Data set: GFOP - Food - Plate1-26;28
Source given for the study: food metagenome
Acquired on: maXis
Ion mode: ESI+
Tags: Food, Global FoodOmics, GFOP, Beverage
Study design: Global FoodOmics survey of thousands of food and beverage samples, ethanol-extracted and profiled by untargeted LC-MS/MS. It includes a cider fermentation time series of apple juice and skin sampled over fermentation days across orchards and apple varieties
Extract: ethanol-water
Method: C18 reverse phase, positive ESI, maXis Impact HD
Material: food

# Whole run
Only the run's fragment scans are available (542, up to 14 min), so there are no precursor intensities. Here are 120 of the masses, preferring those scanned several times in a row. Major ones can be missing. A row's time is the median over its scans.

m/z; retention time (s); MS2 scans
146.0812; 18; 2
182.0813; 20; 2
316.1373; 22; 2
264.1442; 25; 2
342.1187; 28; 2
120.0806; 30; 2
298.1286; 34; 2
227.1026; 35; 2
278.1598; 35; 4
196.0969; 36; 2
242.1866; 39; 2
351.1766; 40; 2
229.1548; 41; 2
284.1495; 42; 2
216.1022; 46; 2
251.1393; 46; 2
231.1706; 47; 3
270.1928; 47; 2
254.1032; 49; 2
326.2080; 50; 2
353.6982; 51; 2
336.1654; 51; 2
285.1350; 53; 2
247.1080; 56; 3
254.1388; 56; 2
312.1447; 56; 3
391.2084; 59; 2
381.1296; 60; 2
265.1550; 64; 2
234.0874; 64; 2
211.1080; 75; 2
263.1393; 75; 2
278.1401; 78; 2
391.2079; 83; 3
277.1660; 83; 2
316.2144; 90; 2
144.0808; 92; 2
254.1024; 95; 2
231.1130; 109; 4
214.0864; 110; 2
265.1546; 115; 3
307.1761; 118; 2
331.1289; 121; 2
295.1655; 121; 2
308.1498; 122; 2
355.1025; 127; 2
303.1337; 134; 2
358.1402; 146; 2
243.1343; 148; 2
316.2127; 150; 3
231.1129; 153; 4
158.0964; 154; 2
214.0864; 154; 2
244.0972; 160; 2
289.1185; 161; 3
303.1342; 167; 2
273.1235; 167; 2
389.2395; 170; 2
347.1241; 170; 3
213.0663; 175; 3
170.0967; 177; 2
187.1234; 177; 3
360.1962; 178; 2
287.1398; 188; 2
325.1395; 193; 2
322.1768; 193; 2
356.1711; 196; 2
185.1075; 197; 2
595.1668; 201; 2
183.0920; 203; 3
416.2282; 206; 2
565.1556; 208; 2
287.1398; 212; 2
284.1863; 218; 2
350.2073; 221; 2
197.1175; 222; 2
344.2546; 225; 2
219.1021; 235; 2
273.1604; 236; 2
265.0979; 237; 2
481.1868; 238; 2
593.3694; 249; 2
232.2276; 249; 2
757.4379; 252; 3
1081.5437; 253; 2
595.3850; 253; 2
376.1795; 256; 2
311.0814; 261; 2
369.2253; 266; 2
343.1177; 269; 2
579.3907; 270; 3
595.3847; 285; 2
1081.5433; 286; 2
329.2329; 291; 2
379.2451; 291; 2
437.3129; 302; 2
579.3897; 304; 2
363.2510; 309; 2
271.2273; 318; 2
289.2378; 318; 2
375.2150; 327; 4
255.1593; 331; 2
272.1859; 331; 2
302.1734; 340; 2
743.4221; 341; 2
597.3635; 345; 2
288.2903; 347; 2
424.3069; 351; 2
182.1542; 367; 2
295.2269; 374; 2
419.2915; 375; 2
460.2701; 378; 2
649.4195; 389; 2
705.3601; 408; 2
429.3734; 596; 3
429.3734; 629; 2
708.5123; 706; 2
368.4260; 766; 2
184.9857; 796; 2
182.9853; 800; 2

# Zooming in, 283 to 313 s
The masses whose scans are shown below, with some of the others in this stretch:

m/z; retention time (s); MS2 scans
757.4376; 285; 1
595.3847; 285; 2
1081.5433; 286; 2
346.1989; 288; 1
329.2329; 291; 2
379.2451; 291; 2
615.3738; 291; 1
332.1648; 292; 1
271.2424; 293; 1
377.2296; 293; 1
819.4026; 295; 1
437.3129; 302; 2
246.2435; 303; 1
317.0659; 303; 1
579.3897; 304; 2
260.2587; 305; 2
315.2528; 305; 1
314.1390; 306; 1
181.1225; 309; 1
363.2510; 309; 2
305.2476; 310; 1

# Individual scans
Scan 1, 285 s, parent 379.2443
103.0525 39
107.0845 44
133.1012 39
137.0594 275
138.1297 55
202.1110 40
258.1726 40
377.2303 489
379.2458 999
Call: Ion formula probably C20H36NaO5+. This scan alone may not settle the call.

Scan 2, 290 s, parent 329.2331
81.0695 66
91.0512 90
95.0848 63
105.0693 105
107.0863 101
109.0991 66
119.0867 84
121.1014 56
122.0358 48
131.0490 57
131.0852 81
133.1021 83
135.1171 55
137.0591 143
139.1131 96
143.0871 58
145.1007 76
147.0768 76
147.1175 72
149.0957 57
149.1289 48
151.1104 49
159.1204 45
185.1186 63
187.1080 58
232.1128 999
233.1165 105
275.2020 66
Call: By mass alone: 135.1171 C10H15+, 121.1014 C9H13+, 81.0695 C6H9+.

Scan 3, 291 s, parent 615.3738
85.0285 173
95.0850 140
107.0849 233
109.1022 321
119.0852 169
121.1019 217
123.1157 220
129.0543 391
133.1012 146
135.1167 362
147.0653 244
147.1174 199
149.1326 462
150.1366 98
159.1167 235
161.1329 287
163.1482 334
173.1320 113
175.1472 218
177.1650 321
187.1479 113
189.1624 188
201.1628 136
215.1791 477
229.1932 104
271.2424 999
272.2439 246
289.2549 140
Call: Ion C32H55O11+, likely [M+H]+ of C32H54O11; structure open.
Peak formulas, by exact mass:
- 85.0285 C4H5O2+
- 95.0850 C7H11+
- 107.0849 C8H11+
- 109.1022 C8H13+
- 119.0852 C9H11+
- 121.1019 C9H13+
- 129.0543 C6H9O3+
- 133.1012 C10H13+
- 135.1167 C10H15+
- 147.0653 C6H11O4+
- 147.1174 C11H15+
- 149.1326 C11H17+
- 159.1167 C12H15+
- 161.1329 C12H17+
- 163.1482 C12H19+
- 173.1320 C13H17+
- 187.1479 C14H19+
- 215.1791 C16H23+
- 271.2424 C20H31+

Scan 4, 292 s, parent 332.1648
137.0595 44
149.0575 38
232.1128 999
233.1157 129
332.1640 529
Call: Tentative formulas, best first: C14H26N3O4S+ 0.13.

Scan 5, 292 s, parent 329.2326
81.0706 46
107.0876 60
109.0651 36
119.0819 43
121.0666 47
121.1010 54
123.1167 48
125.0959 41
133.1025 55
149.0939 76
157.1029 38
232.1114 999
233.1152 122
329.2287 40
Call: Ion formula probably C18H33O5+. Another ion of the same compound would help confirm this. Some main peaks are unassigned, so the spectrum may be mixed.

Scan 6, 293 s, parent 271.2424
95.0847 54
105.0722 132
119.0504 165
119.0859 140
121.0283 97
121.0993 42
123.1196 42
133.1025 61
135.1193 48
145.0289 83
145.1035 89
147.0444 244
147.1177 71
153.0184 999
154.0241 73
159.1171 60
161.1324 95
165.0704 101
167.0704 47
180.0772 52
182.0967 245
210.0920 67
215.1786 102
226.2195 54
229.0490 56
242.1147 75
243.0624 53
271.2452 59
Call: Composition C20H31+; not identified further. This scan alone may not settle the call.

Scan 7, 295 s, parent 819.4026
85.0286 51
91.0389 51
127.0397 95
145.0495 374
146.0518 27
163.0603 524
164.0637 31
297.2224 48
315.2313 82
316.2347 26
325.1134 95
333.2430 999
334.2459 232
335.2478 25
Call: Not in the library, but it fragments like Rebaudioside g (C=C1CC23CCC4C(C)(C(=O)OC5OC(CO)C(O)C(O)C5O)CCCC4(C)C2CCC1(OC1OC(CO)C(O)C(OC2OC(CO)C(O)C(O)C2O)C1O)C3) offset by +14.0157 = +CH2. So [M+H]+ of C39H62O18. Probably one more CH2 (methylated form or homolog); the site is not known. The scaffold is a hypothesis.
Peak formulas, by exact mass:
- 85.0286 C4H5O2+
- 91.0389 C3H7O3+
- 127.0397 C6H7O3+
- 145.0495 C6H9O4+
- 163.0603 C6H11O5+
- 315.2313 C21H31O2+
- 325.1134 C12H21O10+
- 333.2430 C21H33O3+

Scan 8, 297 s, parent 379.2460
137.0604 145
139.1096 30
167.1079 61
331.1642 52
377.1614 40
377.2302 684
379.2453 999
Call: Ion formula probably C20H36NaO5+.

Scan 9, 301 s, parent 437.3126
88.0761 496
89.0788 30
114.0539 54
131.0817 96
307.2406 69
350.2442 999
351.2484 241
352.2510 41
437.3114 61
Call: Ion C23H41N4O4+, likely [M+H]+ of C23H40N4O4; structure open. Class: Oxazinanes.
Ranked candidates for C23H40N4O4 [M+H]+:
- O=C(NC1CCC(CC2CCC(NC(=O)N3CCOCC3)CC2)CC1)N1CCOCC1 (in silico): 0.22
- other: 0.78
Peak formulas, by exact mass:
- 88.0761 C4H10NO+
- 131.0817 C5H11N2O2+
- 350.2442 C19H32N3O3+
- 437.3114 precursor

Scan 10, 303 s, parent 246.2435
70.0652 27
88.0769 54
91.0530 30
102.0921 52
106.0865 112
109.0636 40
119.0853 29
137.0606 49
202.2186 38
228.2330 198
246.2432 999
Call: Composition C14H32NO2+; not identified further.
Peak formulas, by exact mass:
- 228.2330 C14H30NO+
- 246.2432 precursor

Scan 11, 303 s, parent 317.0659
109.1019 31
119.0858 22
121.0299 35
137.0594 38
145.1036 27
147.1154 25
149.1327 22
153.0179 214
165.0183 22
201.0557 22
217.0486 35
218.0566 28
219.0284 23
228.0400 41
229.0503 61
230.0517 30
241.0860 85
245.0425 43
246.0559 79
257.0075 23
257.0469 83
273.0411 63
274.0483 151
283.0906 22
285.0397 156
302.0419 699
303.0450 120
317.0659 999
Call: Composition C16H13O7+; not identified further.
Peak formulas, by exact mass:
- 153.0179 C7H5O4+
- 229.0503 C13H9O4+
- 274.0483 C14H10O6+•
- 285.0397 C15H9O6+
- 302.0419 C15H10O7+•
- 317.0659 precursor

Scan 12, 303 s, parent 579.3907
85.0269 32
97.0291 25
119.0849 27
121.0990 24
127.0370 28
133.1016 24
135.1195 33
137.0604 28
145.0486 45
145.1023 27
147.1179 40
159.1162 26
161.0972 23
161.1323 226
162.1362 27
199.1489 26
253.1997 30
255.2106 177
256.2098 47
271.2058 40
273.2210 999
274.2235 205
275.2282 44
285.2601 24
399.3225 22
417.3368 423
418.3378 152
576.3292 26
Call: [M+H]+ of C33H54O8; probably Timosaponin a1, CC1CCC2(OC1)OC1CC3C4CCC5CC(OC6OC(CO)C(O)C(O)C6O)CCC5(C)C4CCC3(C)C1C2C or a near isomer.
Ranked candidates:
- Timosaponin a1, CC1CCC2(OC1)OC1CC3C4CCC5CC(OC6OC(CO)C(O)C(O)C6O)CCC5(C)C4CCC3(C)C1C2C as [M+H]+: 0.18
- Asparagoside B, CC(CCC1(O)OC2CC3C4CCC5CC(O)CCC5(C)C4CCC3(C)C2C1C)COC1OC(CO)C(O)C(O)C1O as [M+H-H2O]+: 0.07
- other: 0.75
Peak formulas, by exact mass:
- 147.1179 C11H15+
- 161.1323 C12H17+
- 255.2106 C19H27+
- 271.2058 C19H27O+
- 273.2210 C19H29O+
- 417.3368 C27H45O3+

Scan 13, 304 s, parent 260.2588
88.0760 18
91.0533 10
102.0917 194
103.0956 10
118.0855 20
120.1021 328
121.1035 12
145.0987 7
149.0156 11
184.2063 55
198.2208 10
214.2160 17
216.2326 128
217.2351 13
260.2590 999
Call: [M]+ of C15H34NO2; a weak lead is decyl-bis(2-hydroxyethyl)-methylazanium, CCCCCCCCCC[N+](C)(CCO)CCO or something close to it.
Peak formulas, by exact mass:
- 88.0760 C4H10NO+
- 102.0917 C5H12NO+
- 118.0855 C5H12NO2+
- 120.1021 C5H14NO2+
- 184.2063 C12H26N+
- 214.2160 C13H28NO+
- 216.2326 C13H30NO+
- 260.2590 precursor

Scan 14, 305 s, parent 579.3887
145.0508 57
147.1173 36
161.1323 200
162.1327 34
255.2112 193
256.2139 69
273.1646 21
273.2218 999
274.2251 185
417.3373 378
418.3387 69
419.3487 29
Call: [M+H]+ of C33H54O8; probably Timosaponin a1, CC1CCC2(OC1)OC1CC3C4CCC5CC(OC6OC(CO)C(O)C(O)C6O)CCC5(C)C4CCC3(C)C1C2C or a near isomer.
Ranked candidates:
- Timosaponin a1, CC1CCC2(OC1)OC1CC3C4CCC5CC(OC6OC(CO)C(O)C(O)C6O)CCC5(C)C4CCC3(C)C1C2C as [M+H]+: 0.18
- Asparagoside B, CC(CCC1(O)OC2CC3C4CCC5CC(O)CCC5(C)C4CCC3(C)C2C1C)COC1OC(CO)C(O)C(O)C1O as [M+H-H2O]+: 0.07
- other: 0.75
Peak formulas, by exact mass:
- 161.1323 C12H17+
- 255.2112 C19H27+
- 273.2218 C19H29O+
- 417.3373 C27H45O3+

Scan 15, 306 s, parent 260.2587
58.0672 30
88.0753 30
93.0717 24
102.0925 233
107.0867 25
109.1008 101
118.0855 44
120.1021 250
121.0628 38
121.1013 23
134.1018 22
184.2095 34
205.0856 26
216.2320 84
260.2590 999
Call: By mass alone: 120.1021 C5H14NO2+, 88.0753 C4H10NO+.

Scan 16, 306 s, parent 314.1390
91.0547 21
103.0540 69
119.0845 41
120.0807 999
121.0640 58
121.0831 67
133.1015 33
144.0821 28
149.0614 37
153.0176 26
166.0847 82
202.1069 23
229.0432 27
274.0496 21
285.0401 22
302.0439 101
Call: By mass alone: 120.0807 C8H10N+, 103.0540 C8H7+.

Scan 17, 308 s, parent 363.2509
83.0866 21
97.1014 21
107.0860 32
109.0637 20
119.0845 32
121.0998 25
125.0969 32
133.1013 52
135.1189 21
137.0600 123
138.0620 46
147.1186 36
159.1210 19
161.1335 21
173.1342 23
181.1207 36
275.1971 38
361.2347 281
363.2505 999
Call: Ion formula probably C20H36NaO4+.

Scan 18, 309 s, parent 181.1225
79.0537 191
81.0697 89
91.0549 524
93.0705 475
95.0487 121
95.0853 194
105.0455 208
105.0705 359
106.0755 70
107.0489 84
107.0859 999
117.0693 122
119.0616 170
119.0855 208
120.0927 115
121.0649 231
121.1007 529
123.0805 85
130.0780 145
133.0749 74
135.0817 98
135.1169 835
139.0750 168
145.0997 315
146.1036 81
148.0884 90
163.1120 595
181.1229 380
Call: Level 3: C11H16O2 | [M+H]+ | Dihydroactinidiolide or isomer | CC1(C)CCCC2(C)OC(=O)C=C12.
Peak formulas, by exact mass:
- 79.0537 C6H7+
- 81.0697 C6H9+
- 91.0549 C7H7+
- 93.0705 C7H9+
- 95.0487 C6H7O+
- 95.0853 C7H11+
- 105.0705 C8H9+
- 107.0489 C7H7O+
- 107.0859 C8H11+
- 117.0693 C9H9+
- 119.0855 C9H11+
- 120.0927 C9H12+•
- 121.0649 C8H9O+
- 121.1007 C9H13+
- 123.0805 C8H11O+
- 130.0780 C10H10+•
- 135.1169 C10H15+
- 139.0750 C8H11O2+
- 163.1120 C11H15O+
- 181.1229 precursor

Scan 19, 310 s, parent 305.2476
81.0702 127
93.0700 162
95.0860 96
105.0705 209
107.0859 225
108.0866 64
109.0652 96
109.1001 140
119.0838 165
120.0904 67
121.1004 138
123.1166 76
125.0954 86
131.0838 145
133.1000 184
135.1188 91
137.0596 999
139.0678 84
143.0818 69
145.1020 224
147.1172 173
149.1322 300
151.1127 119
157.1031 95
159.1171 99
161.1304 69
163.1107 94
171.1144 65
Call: Composition C20H33O2+; not identified further.
Peak formulas, by exact mass:
- 81.0702 C6H9+
- 93.0700 C7H9+
- 95.0860 C7H11+
- 105.0705 C8H9+
- 107.0859 C8H11+
- 109.0652 C7H9O+
- 121.1004 C9H13+
- 123.1166 C9H15+
- 125.0954 C8H13O+
- 145.1020 C11H13+
- 147.1172 C11H15+
- 149.1322 C11H17+
- 151.1127 C10H15O+
- 159.1171 C12H15+

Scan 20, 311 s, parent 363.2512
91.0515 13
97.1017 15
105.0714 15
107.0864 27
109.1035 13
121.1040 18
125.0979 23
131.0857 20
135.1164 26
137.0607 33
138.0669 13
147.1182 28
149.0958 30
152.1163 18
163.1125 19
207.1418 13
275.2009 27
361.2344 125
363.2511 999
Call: Ion formula probably C20H36NaO4+.
Peak formulas, by exact mass:
- 97.1017 C7H13+
- 107.0864 C8H11+
- 131.0857 C10H11+
- 135.1164 C10H15+
- 149.0958 C10H13O+
- 163.1125 C11H15O+
- 275.2009 C18H27O2+
- 363.2511 precursor

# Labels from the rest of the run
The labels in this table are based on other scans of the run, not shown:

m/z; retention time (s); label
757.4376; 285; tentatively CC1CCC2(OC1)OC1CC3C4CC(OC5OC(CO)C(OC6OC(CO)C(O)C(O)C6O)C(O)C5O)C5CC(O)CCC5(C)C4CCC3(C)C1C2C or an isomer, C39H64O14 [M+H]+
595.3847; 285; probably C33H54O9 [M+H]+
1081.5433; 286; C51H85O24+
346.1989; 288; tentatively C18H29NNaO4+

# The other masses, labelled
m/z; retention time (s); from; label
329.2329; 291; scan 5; tentatively C18H33O5+ (the spectrum may be mixed)
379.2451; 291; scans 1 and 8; tentatively C20H36NaO5+
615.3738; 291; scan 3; probably C32H54O11 [M+H]+
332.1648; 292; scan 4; no label
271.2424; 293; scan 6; probably C20H31+
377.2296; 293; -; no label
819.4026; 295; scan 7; probably C39H62O18 [M+H]+
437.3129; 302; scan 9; probably C23H40N4O4 [M+H]+
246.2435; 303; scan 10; C14H32NO2+
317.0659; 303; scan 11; C16H13O7+
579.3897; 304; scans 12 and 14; likely Timosaponin a1 or an isomer, C33H54O8 [M+H]+
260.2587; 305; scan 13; tentatively decyl-bis(2-hydroxyethyl)-methylazanium or an isomer, C15H34NO2 [M]+, usually a lab contaminant
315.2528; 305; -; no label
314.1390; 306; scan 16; no label
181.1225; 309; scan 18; tentatively Dihydroactinidiolide or an isomer, C11H16O2 [M+H]+
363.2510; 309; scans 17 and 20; tentatively C20H36NaO4+
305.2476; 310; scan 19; C20H33O2+